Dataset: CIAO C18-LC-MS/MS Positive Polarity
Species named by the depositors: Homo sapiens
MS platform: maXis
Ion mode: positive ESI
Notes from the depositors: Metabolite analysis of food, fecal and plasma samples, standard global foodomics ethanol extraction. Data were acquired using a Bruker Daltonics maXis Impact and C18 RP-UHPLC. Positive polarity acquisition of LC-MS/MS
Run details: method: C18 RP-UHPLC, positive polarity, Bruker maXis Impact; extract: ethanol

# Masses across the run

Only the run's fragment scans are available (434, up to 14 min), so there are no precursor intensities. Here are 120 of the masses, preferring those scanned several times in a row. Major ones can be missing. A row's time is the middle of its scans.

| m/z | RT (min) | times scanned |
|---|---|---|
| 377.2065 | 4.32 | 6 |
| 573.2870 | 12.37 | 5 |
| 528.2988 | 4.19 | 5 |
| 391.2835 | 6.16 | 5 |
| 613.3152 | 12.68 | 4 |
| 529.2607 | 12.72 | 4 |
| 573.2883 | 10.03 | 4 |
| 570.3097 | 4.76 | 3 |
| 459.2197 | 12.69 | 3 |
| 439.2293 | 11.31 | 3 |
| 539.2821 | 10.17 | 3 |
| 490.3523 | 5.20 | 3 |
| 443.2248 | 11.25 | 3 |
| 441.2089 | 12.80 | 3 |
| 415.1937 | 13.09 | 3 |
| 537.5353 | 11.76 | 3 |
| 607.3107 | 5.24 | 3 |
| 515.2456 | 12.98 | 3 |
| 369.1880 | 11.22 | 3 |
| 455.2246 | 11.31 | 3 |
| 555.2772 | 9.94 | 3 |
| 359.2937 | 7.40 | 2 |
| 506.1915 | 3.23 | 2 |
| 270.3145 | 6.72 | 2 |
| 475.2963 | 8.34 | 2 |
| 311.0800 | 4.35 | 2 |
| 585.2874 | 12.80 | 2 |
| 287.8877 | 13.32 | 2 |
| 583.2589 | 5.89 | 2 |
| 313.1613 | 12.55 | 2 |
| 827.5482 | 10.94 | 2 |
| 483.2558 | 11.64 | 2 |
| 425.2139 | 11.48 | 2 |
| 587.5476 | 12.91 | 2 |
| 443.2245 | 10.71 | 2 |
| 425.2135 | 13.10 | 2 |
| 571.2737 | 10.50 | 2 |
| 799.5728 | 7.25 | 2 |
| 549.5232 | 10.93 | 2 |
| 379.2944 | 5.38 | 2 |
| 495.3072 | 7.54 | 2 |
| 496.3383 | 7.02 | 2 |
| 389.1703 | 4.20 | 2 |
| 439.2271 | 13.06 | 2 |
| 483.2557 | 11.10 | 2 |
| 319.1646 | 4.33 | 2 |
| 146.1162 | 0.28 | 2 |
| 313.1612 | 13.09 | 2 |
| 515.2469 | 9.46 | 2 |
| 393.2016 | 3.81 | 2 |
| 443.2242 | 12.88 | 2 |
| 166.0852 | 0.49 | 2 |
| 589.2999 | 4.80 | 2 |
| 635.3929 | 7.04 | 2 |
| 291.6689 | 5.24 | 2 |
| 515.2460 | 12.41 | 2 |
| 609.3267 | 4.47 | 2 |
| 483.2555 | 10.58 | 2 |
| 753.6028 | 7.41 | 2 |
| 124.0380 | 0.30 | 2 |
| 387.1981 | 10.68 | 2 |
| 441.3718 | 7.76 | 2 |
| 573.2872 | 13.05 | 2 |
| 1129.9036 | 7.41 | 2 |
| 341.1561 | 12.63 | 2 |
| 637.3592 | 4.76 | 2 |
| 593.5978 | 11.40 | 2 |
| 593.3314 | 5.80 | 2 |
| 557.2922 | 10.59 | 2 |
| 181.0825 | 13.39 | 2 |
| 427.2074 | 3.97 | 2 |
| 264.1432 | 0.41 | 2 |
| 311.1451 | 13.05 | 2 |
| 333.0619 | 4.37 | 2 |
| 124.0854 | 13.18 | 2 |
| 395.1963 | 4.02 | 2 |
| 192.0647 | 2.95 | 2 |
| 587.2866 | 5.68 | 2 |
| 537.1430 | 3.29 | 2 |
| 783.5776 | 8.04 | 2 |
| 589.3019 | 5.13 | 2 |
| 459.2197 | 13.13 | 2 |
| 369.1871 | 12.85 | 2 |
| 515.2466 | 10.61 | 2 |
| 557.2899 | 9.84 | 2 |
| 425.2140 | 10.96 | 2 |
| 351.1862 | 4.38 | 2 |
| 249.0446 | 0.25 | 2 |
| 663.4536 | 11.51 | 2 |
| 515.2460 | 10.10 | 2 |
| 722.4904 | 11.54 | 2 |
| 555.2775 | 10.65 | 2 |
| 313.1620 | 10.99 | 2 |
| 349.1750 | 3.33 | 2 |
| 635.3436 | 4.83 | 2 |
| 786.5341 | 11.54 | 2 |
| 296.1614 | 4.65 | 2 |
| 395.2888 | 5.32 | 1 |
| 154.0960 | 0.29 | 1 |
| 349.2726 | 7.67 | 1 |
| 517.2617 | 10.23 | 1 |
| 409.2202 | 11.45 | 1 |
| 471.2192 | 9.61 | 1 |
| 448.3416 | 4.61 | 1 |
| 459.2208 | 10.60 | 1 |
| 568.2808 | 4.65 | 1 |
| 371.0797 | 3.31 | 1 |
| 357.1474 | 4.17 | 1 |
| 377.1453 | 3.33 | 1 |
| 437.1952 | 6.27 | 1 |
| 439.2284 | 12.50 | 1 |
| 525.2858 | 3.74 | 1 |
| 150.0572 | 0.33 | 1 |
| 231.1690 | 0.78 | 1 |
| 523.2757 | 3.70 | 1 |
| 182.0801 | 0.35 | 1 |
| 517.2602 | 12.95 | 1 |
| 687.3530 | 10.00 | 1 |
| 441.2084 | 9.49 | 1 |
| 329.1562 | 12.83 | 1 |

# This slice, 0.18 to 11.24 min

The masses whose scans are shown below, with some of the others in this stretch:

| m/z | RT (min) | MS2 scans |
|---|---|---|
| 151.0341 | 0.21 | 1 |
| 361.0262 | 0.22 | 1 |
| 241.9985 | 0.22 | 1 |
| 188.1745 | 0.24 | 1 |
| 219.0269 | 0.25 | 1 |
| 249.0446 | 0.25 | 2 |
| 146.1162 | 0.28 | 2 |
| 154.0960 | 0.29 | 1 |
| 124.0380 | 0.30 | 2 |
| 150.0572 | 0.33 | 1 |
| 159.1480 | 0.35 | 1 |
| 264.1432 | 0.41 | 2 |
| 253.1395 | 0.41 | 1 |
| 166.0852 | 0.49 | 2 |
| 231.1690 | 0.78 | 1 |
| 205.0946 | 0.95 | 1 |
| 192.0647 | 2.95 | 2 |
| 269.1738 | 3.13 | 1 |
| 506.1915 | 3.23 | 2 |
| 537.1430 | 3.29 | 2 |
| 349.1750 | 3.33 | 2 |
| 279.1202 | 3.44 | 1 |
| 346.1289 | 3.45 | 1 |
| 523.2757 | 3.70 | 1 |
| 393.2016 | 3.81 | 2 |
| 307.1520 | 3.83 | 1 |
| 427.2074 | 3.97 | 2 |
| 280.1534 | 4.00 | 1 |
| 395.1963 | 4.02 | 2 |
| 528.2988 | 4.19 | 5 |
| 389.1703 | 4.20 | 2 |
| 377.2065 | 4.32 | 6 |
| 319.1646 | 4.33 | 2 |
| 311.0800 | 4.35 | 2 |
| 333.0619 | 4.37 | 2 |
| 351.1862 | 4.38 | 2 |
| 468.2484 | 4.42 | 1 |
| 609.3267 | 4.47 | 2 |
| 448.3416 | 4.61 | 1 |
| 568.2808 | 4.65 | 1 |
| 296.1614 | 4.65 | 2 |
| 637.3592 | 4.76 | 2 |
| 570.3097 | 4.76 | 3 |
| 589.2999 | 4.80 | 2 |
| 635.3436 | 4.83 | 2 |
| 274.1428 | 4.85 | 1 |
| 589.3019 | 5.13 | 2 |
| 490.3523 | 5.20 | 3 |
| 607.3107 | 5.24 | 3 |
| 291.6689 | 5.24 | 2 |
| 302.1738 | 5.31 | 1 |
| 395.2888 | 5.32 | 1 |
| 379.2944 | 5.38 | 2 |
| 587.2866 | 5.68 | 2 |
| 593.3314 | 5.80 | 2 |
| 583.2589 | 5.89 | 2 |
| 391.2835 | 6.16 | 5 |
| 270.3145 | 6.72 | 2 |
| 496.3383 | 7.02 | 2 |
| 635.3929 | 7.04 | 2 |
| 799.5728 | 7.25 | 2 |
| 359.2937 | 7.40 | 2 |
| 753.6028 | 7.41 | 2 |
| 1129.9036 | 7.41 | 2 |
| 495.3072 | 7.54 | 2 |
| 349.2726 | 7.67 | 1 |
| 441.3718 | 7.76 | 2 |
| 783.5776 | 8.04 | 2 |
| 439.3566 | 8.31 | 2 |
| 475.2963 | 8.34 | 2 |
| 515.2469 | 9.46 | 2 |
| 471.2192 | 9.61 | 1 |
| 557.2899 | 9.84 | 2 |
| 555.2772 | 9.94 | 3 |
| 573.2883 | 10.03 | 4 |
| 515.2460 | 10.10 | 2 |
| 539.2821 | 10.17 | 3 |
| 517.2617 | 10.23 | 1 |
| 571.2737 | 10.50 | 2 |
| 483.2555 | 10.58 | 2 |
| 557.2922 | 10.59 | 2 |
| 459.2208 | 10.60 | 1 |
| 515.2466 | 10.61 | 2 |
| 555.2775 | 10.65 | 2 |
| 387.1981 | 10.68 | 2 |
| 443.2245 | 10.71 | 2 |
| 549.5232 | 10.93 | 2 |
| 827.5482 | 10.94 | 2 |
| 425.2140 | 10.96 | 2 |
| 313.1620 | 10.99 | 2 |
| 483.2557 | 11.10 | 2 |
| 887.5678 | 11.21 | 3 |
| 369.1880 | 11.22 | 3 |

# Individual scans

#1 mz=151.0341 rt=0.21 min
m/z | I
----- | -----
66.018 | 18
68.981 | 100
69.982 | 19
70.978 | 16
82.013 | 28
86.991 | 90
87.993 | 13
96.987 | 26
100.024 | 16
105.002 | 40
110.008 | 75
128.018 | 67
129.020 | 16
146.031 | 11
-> Probably not a sample metabolite as such: magnesium adduct ion, MgC5H7N2O2+. (p = 0.53)

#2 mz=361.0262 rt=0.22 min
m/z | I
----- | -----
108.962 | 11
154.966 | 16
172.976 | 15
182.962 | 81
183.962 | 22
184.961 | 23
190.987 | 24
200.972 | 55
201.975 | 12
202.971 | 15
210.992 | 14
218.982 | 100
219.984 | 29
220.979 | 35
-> Likely inorganic or metal-containing ion. (p = 0.80)

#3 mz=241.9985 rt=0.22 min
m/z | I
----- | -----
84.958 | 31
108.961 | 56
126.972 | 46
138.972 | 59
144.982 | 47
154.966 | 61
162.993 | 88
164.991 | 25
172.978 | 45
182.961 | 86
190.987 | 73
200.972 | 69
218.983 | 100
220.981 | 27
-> Likely inorganic or metal-containing ion. (p = 0.80)

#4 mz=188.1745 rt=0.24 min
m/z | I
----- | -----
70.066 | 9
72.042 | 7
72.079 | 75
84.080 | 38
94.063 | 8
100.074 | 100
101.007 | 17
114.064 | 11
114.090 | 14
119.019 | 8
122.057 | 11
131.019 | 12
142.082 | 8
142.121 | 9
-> [M+H]+ of C9H21N3O; a weak lead is N1-Acetylspermidine, CC(=O)NCCCNCCCCN or something close to it. This scan alone may not settle the call. (p = 0.55).
Fragment ions:
- 142.121: C8H16NO+
- 114.090: C6H12NO+
- 100.074: C5H10NO+
- 94.063: C6H8N+
- 84.080: C5H10N+
- 72.079: C4H10N+
Candidates for C9H21N3O [M+H]+, with the chance of each:
- N1-Acetylspermidine, CC(=O)NCCCNCCCCN, p=0.10
- none of these, p=0.90

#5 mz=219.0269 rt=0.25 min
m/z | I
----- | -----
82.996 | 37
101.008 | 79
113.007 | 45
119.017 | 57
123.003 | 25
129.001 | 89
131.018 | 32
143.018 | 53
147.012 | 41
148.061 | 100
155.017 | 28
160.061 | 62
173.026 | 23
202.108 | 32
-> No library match. No confident formula.

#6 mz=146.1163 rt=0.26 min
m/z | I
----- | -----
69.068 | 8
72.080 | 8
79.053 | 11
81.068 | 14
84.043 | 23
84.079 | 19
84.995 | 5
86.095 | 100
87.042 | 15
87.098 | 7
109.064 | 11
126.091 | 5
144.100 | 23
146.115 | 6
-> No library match. No confident formula. Precursor loses C3H9N to 87.042, C2H4O2 to 86.095. Small ions: 86.095 C5H12N+, 72.080 C4H10N+. Possible markers: 86.095 (leucine or isoleucine immonium).

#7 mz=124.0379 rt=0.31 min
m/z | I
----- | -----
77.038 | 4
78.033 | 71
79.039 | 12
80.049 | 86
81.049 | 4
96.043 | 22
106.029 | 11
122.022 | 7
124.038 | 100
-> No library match. No confident formula. Precursor loses CO to 96.043, CO2 to 80.049, CH2O2 to 78.033. Small ions: 80.049 C5H6N+, 78.033 C5H4N+, 77.038 C6H5+.

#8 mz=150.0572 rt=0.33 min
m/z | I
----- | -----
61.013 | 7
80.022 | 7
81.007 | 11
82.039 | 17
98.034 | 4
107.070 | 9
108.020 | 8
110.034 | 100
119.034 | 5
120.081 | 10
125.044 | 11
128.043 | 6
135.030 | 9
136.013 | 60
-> Ion formula probably C5H12NO2S+. Some main peaks are unassigned, so the spectrum may be mixed.

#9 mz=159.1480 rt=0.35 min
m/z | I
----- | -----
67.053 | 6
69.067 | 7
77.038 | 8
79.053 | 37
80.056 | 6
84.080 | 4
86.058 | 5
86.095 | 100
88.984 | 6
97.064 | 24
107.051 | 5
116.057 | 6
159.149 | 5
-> Ion C8H19N2O+, likely [M+H]+ of C8H18N2O; structure open. (p = 0.93).
Fragment ions:
- 159.149: C8H19N2O+ precursor
- 86.095: C5H12N+
- 84.080: C5H10N+
- 79.053: C6H7+
- 77.038: C6H5+
- 67.053: C5H7+

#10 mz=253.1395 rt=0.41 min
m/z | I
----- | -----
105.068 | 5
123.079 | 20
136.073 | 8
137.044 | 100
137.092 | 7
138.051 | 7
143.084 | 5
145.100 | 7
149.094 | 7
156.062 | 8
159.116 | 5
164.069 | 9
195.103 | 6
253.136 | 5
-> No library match. No confident formula. Small ions: 137.044 C5H5N4O+.

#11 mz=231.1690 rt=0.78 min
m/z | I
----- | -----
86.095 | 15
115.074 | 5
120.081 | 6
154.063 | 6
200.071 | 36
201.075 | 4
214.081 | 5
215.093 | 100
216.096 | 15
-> Composition C11H23N2O3+; not identified further. This scan alone may not settle the call. Some main peaks are unassigned, so the spectrum may be mixed.

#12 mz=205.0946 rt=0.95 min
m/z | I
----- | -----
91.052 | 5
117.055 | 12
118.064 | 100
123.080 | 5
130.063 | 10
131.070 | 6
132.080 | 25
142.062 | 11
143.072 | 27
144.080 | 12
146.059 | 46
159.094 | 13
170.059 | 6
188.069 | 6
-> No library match. No confident formula. Small ions: 144.080 C10H10N+, 132.080 C9H10N+, 131.070 C6H11O3+, 118.064 C8H8N+.

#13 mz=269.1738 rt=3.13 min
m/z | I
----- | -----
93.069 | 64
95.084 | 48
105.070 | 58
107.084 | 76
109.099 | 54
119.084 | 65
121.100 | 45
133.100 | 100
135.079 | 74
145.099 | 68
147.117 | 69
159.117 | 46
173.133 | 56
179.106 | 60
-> Composition C15H25O4+; not identified further. (p = 1.00). Likely class: Prenol lipids.
Fragment ions:
- 145.099: C11H13+
- 135.079: C9H11O+
- 133.100: C10H13+
- 121.100: C9H13+
- 119.084: C9H11+
- 109.099: C8H13+
- 107.084: C8H11+
- 105.070: C8H9+
- 95.084: C7H11+
- 93.069: C7H9+
Candidates for C15H24O4 [M+H]+, with the chance of each:
- Deoxydihydro-artemisinin, CC1CCC2C(C)C(O)OC3OC4(C)CCC1C32O4, p=0.06
- CC1CCC2C(C)COC3OC4(C)CCC1C32OO4, p=0.04
- none of these, p=0.90

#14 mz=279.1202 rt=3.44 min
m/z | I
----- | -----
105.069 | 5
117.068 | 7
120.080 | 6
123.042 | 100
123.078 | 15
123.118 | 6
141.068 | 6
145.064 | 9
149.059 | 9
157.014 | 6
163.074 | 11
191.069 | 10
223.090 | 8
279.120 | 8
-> Ion formula probably C13H20NaO5+. This ion alone may not settle the call. (p = 0.75).
Fragment ions:
- 279.120: C13H20NaO5+ precursor
- 191.069: C11H11O3+
- 163.074: C10H11O2+
- 149.059: C9H9O2+
- 145.064: C10H9O+
- 141.068: C11H9+
- 105.069: C8H9+

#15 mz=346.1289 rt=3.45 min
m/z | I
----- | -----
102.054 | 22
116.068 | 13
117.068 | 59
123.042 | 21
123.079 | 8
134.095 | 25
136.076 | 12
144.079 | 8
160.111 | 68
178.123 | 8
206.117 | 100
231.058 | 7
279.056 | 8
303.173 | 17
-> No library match. No confident formula. Small ions: 144.079 C10H10N+, 134.095 C9H12N+, 117.068 C9H9+, 102.054 C4H8NO2+.

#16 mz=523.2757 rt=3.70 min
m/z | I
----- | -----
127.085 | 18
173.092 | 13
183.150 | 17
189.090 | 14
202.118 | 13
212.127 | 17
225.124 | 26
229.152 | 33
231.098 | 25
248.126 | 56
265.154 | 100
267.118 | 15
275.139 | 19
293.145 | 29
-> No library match. No confident formula. Small ions: 127.085 C6H11N2O+.

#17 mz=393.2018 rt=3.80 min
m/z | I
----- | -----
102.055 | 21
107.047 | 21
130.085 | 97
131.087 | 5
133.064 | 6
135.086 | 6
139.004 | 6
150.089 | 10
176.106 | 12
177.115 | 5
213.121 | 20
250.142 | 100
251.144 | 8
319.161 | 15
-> Ion C20H29N2O6+, likely [M+H]+ of C20H28N2O6; structure open. (p = 0.92). Likely class: Carboxylic acids and derivatives.
Fragment ions:
- 319.161: C17H23N2O4+
- 250.142: C14H20NO3+
- 213.121: C10H17N2O3+
- 150.089: C9H12NO+
- 133.064: C9H9O+
- 130.085: C6H12NO2+
- 107.047: C7H7O+
- 102.055: C4H8NO2+

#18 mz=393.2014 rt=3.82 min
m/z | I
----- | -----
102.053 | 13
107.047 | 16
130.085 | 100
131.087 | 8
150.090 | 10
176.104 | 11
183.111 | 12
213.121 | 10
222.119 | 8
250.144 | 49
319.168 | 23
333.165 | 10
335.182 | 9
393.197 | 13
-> Ion C20H29N2O6+, likely [M+H]+ of C20H28N2O6; structure open. (p = 0.89). Likely class: Carboxylic acids and derivatives.
Fragment ions:
- 393.197: C20H29N2O6+ precursor
- 335.182: C19H27O5+
- 333.165: C19H25O5+
- 250.144: C17H18N2+•
- 213.121: C10H17N2O3+
- 183.111: C9H15N2O2+
- 150.090: C9H12NO+
- 130.085: C6H12NO2+
- 102.053: C4H8NO2+

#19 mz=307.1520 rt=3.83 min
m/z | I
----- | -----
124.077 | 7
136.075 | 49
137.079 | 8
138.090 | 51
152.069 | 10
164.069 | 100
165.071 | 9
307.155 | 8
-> Ion formula probably C15H24NaO5+. This ion alone may not settle the call.

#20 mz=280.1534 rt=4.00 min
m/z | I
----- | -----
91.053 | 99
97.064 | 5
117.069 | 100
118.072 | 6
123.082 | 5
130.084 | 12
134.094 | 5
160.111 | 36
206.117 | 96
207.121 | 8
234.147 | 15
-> Composition C15H22NO4+; not identified further. (p = 1.00). Likely class: Carboxylic acids and derivatives.
Fragment ions:
- 234.147: C14H20NO2+
- 160.111: C11H14N+
- 134.094: C9H12N+
- 130.084: C6H12NO2+
- 117.069: C9H9+
- 97.064: C6H9O+
- 91.053: C7H7+

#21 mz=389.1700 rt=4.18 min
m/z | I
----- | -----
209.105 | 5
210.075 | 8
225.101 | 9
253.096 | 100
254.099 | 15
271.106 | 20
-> Ion C20H25N2O6+, likely [M+H]+ of C20H24N2O6; structure open.

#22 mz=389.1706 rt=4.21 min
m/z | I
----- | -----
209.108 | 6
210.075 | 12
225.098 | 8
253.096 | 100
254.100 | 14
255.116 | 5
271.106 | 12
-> Ion C20H25N2O6+, likely [M+H]+ of C20H24N2O6; structure open. (p = 0.96). Likely class: Benzene and substituted derivatives.
Fragment ions:
- 271.106: C15H15N2O3+
- 253.096: C15H13N2O2+
- 210.075: C10H12NO4+
Candidates for C20H24N2O6 [M+H]+, with the chance of each:
- Nisoldipine, COC(=O)C1=C(C)NC(C)=C(C(=O)OCC(C)C)C1c1ccccc1[N+](=O)[O-], p=0.10
- COC(=O)C1=C(C)N(C)C(C)=C(C(=O)OC(C)C)C1c1ccccc1[N+](=O)[O-], p=0.08
- none of these, p=0.82

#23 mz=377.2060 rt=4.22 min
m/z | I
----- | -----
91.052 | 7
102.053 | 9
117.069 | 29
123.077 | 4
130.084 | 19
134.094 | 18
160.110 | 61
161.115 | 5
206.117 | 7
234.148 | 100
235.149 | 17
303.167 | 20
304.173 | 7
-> Putatively Enalapril (C20H28N2O5, [M+H]+): O(CC)C(=O)C(CCc1ccccc1)NC(C)C(=O)N1CCCC1C(=O)O Isomers are not excluded. Compound class: Organic acids and derivatives > Carboxylic acids and derivatives.
Fragment ions:
- 303.167: C17H23N2O3+ from *C(CCc1ccccc1)NC(C)C(=O)N1CCCC1C(=O)O
- 160.110: C11H14N+
- 134.094: C9H12N+
- 130.084: C6H12NO2+
- 117.069: C9H9+
- 102.053: C4H8NO2+
- 91.052: C7H7+ benzyl/tropylium

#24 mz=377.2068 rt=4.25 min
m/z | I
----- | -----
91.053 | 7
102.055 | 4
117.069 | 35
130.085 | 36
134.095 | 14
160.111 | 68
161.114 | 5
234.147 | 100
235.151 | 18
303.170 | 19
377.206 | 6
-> [M+H]+ of Enalapril (C20H28N2O5); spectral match. CCOC(=O)C(CCc1ccccc1)NC(C)C(=O)N1CCCC1C(=O)O. Belongs to Organic acids and derivatives > Carboxylic acids and derivatives.
Fragment ions:
- 377.206: C20H29N2O5+ precursor
- 234.147: C14H20NO2+ from *C(C)NC(CCc1ccccc1)C(=O)OCC
- 160.111: C11H14N+
- 134.095: C9H12N+
- 130.085: C6H12NO2+
- 117.069: C9H9+
- 91.053: C7H7+ benzyl/tropylium

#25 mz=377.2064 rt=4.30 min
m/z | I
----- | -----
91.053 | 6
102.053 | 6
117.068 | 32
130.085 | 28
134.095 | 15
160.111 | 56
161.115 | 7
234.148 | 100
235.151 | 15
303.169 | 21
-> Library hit: Enalapril; C20H28N2O5; [M+H]+; CCOC(=O)C(CCc1ccccc1)NC(C)C(=O)N1CCCC1C(=O)O. Compound class: Organic acids and derivatives > Carboxylic acids and derivatives.
Fragment ions:
- 160.111: C11H14N+
- 134.095: C9H12N+
- 130.085: C6H12NO2+
- 117.068: C9H9+
- 102.053: C4H8NO2+
- 91.053: C7H7+ benzyl/tropylium

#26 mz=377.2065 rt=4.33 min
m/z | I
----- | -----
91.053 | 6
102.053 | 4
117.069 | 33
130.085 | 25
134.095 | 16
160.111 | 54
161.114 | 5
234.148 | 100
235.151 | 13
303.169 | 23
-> Enalapril, C20H28N2O5, [M+H]+, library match (level 2). SMILES CCOC(=O)C(CCc1ccccc1)NC(C)C(=O)N1CCCC1C(=O)O. (Organic acids and derivatives > Carboxylic acids and derivatives).
Fragment ions:
- 160.111: C11H14N+
- 134.095: C9H12N+
- 130.085: C6H12NO2+
- 117.069: C9H9+
- 102.053: C4H8NO2+
- 91.053: C7H7+ benzyl/tropylium

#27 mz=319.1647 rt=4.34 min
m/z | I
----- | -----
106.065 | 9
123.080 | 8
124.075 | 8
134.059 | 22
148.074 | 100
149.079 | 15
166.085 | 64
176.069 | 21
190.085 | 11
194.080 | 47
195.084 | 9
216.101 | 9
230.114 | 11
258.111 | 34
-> Ion C17H23N2O4+, likely [M+H]+ of C17H22N2O4; structure open. (p = 0.84).
Fragment ions:
- 258.111: C15H16NO3+
- 216.101: C13H14NO2+
- 194.080: C10H12NO3+
- 176.069: C10H10NO2+
- 166.085: C9H12NO2+
- 148.074: C9H10NO+
- 134.059: C8H8NO+
- 124.075: C7H10NO+
- 106.065: C7H8N+

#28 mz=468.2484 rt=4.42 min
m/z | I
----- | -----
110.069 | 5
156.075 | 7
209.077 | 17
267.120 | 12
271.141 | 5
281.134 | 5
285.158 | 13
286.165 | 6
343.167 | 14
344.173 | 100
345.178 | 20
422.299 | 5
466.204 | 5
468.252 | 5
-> Composition C26H34N3O5+; not identified further. May be an in-source fragment. (p = 0.95).
Fragment ions:
- 344.173: C24H24O2+•
- 343.167: C24H23O2+
- 271.141: C16H19N2O2+
- 267.120: C14H19O5+
- 156.075: C6H10N3O2+
- 110.069: C5H8N3+

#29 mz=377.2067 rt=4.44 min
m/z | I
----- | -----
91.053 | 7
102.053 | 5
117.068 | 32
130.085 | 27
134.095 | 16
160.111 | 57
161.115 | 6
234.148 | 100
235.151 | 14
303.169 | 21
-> Enalapril, C20H28N2O5, [M+H]+, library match (level 2). SMILES CCOC(=O)C(CCc1ccccc1)NC(C)C(=O)N1CCCC1C(=O)O. Compound class: Carboxylic acids and derivatives.
Fragment ions:
- 160.111: C11H14N+
- 134.095: C9H12N+
- 130.085: C6H12NO2+
- 117.068: C9H9+
- 102.053: C4H8NO2+
- 91.053: C7H7+ benzyl/tropylium

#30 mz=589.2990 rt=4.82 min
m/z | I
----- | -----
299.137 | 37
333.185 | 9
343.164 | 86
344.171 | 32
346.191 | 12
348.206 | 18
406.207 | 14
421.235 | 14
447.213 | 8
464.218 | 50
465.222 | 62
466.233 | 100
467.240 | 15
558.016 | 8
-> Ion C33H41N4O6+, likely [M+H]+ of C33H40N4O6; structure open. (p = 0.94). Likely class: Tetrapyrroles and derivatives.
Fragment ions:
- 466.233: C31H32NO3+
- 465.222: C28H33O6+
- 464.218: C31H30NO3+
- 447.213: C28H31O5+
- 421.235: C28H29N4+
- 406.207: C21H30N2O6+•
- 348.206: C24H28O2+•
- 344.171: C22H22N3O+
- 343.164: C22H21N3O+•
Candidates for C33H40N4O6 [M+H]+, with the chance of each:
- C=CC1=C(C)C(CC2=NC(=Cc3[nH]c(CC4NC(=O)C(C)=C4CC)c(C)c3CCC(=O)O)C(CCC(=O)O)=C2C)NC1=O, p=0.50
- none of these, p=0.50

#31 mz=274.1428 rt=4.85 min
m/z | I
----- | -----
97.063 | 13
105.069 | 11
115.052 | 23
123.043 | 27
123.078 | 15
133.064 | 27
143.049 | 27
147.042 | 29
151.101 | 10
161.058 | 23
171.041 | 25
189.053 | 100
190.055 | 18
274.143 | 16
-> Composition C16H20NO3+; not identified further. (p = 1.00).
Fragment ions:
- 274.143: C16H20NO3+ precursor
- 189.053: C11H9O3+
- 161.058: C10H9O2+
- 147.042: C9H7O2+
- 133.064: C9H9O+
- 115.052: C9H7+
- 105.069: C8H9+
- 97.063: C6H9O+

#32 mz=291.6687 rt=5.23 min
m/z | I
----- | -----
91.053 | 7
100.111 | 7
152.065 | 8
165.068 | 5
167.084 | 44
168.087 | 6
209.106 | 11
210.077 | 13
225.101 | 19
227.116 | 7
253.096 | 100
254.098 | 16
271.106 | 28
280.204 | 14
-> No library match. No confident formula. Small ions: 91.053 C7H7+.

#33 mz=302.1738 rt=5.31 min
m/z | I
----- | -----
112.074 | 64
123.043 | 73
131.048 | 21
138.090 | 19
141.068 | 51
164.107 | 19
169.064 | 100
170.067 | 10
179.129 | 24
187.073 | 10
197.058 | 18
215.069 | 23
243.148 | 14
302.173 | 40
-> Ion C18H24NO3+, likely [M+H]+ of C18H23NO3; structure open. (p = 0.94).
Fragment ions:
- 302.173: C18H24NO3+ precursor
- 215.069: C13H11O3+
- 187.073: C12H11O2+
- 179.129: C11H17NO+•
- 169.064: C12H9O+
- 141.068: C11H9+
- 138.090: C8H12NO+
- 131.048: C9H7O+
- 112.074: C6H10NO+
Candidates for C18H23NO3 [M+H]+, with the chance of each:
- O=C(C=CC=CCCc1ccc(O)c(O)c1)N1CCCCC1 (in silico), p=0.11
- none of these, p=0.89

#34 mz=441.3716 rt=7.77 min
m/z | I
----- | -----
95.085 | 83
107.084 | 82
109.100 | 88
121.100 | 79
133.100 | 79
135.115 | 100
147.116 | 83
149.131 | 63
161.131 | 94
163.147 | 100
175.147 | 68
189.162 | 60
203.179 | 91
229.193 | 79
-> Composition C30H49O2+; not identified further. (p = 1.00). Likely class: Prenol lipids.
Fragment ions:
- 229.193: C17H25+
- 189.162: C14H21+
- 163.147: C12H19+
- 161.131: C12H17+
- 149.131: C11H17+
- 147.116: C11H15+
- 135.115: C10H15+
- 133.100: C10H13+
- 121.100: C9H13+
- 109.100: C8H13+
- 107.084: C8H11+
- 95.085: C7H11+

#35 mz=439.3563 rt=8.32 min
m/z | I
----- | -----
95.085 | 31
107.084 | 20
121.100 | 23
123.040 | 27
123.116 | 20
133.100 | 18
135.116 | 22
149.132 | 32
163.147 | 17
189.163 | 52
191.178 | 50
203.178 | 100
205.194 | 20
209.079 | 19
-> Composition C30H47O2+; not identified further. (p = 1.00). Likely class: Prenol lipids.
Fragment ions:
- 203.178: C15H23+
- 191.178: C14H23+
- 189.163: C14H21+
- 163.147: C12H19+
- 135.116: C10H15+
- 133.100: C10H13+
- 123.116: C9H15+
- 121.100: C9H13+
- 107.084: C8H11+
- 95.085: C7H11+
Candidates, with the chance of each:
- Oleanolic acid, CC1(C)CCC2(C(=O)O)CCC3(C)C(=CCC4C5(C)CCC(O)C(C)(C)C5CCC43C)C2C1 as [M+H-H2O]+, p=0.20
- CC(C)C1CCC2=C3CCC4C5C6OC(=O)C5(CCC6(C)C)CCC4(C)C3(C)CCC21C as [M+H]+, p=0.08
- CC(C)C1=C2CCC3(C)C(CCC4C5C6OC(=O)C5(CCC6(C)C)CCC43C)C2(C)CC1 as [M+H]+, p=0.07
- CC1(C)CCC2(C(=O)O)CCC3(C)C(=CCC4C5(C)CC=CC(C)(C)C5CCC43C)C2C1 as [M+H]+, p=0.06
- CC1CCC2(C(=O)O)CCC3(C)C(=CCC4C5(C)CC=CC(C)(C)C5CCC43C)C2C1C as [M+H]+, p=0.05
- none of these, p=0.54

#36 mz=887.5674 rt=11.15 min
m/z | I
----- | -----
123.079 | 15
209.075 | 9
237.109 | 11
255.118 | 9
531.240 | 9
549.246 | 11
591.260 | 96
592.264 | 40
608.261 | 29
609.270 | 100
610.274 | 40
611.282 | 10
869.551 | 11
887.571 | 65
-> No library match. No confident formula. Precursor loses H2O to 869.551.

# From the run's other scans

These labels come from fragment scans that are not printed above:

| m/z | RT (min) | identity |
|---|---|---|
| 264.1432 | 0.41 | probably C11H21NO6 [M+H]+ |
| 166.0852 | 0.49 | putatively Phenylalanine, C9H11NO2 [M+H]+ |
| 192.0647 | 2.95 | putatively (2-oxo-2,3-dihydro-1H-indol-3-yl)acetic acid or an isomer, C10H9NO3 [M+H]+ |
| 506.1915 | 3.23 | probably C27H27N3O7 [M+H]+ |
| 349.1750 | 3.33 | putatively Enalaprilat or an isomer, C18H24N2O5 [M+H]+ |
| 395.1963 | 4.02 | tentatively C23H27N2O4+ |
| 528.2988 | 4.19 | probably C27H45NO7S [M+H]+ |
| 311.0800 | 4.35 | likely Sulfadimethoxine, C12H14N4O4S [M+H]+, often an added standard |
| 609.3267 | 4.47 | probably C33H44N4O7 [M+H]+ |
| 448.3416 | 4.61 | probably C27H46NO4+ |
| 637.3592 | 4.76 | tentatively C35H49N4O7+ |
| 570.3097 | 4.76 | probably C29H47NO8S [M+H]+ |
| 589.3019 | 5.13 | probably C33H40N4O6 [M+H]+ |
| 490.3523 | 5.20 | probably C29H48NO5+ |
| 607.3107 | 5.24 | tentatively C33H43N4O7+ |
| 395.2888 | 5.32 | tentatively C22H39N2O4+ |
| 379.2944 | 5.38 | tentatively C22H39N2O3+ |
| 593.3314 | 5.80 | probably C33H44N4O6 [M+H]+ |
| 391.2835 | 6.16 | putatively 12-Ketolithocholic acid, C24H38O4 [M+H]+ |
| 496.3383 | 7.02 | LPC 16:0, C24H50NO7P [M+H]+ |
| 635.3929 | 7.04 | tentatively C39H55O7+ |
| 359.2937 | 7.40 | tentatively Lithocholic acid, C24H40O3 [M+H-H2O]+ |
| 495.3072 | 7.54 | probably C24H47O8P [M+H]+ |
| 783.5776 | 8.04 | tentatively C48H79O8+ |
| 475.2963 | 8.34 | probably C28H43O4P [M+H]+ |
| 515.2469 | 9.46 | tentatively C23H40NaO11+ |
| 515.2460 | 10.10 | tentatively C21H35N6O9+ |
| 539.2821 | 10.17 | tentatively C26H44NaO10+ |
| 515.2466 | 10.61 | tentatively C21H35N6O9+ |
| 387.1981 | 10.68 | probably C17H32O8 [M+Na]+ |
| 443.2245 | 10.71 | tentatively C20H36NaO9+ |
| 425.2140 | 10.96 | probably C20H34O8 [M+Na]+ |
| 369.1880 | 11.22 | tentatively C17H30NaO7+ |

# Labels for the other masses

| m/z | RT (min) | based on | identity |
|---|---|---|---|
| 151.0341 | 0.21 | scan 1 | probably a magnesium adduct ion |
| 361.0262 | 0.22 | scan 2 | probably an inorganic or metal-containing ion |
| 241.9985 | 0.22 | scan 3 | probably an inorganic or metal-containing ion |
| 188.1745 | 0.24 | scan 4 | tentatively N1-Acetylspermidine or an isomer, C9H21N3O [M+H]+ |
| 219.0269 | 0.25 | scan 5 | unassigned |
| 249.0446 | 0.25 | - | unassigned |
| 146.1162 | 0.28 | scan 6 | unassigned |
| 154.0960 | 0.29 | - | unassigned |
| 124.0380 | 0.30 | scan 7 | unassigned |
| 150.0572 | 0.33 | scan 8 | tentatively C5H12NO2S+ (the spectrum may be mixed) |
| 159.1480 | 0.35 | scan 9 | probably C8H18N2O [M+H]+ |
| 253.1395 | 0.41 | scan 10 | unassigned |
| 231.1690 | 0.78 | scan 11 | probably C11H23N2O3+ (the spectrum may be mixed) |
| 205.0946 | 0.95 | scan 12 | unassigned |
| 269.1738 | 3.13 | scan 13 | C15H25O4+ |
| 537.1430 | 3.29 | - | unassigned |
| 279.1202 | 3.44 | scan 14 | tentatively C13H20NaO5+ |
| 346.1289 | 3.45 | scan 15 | unassigned |
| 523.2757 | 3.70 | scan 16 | unassigned |
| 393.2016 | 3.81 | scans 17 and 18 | probably C20H28N2O6 [M+H]+ |
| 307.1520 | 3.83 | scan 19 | tentatively C15H24NaO5+ |
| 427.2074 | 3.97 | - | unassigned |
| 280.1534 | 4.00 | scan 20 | C15H22NO4+ |
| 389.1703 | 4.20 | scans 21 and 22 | probably C20H24N2O6 [M+H]+ |
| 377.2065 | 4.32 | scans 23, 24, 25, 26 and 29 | putatively Enalapril, C20H28N2O5 [M+H]+ |
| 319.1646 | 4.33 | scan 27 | probably C17H22N2O4 [M+H]+ |
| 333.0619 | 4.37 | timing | probably [M+Na]+ of the molecule that gives 311.0800 (likely Sulfadimethoxine), often an added standard |
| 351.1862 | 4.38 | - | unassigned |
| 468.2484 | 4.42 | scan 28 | probably C26H34N3O5+ |
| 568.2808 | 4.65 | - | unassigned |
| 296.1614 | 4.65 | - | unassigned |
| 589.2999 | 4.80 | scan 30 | probably C33H40N4O6 [M+H]+ |
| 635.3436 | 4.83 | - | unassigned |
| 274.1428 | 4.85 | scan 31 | C16H20NO3+ |
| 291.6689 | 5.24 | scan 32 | unassigned |
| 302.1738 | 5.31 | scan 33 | probably C18H23NO3 [M+H]+ |
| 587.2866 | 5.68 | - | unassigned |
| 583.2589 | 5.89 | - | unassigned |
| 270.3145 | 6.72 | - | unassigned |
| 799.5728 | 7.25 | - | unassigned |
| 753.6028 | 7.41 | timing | probably [2M+H]+ of the molecule that gives 359.2937 (tentatively Lithocholic acid) |
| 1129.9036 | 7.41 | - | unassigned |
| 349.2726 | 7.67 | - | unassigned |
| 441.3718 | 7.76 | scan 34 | C30H49O2+ |
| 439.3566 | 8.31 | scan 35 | C30H47O2+ |
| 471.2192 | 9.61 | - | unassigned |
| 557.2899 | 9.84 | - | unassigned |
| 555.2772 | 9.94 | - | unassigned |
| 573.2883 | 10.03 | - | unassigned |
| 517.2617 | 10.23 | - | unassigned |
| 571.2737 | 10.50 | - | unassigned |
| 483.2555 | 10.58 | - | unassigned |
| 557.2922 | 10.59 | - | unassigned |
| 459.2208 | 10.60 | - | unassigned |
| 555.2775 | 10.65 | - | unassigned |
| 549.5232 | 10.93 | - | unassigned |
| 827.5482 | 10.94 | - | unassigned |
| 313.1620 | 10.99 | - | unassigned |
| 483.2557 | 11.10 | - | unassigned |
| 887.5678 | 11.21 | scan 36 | unassigned |

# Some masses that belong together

- At 4.35 min, 2 masses probably come from one molecule, likely Sulfadimethoxine (C12H14N4O4S), often an added standard: 311.0800 [M+H]+ and 333.0619 [M+Na]+.
- At 7.40 min, 2 masses probably come from one molecule, tentatively Lithocholic acid (C24H40O3): 359.2937 [M+H-H2O]+ and 753.6028 [2M+H]+.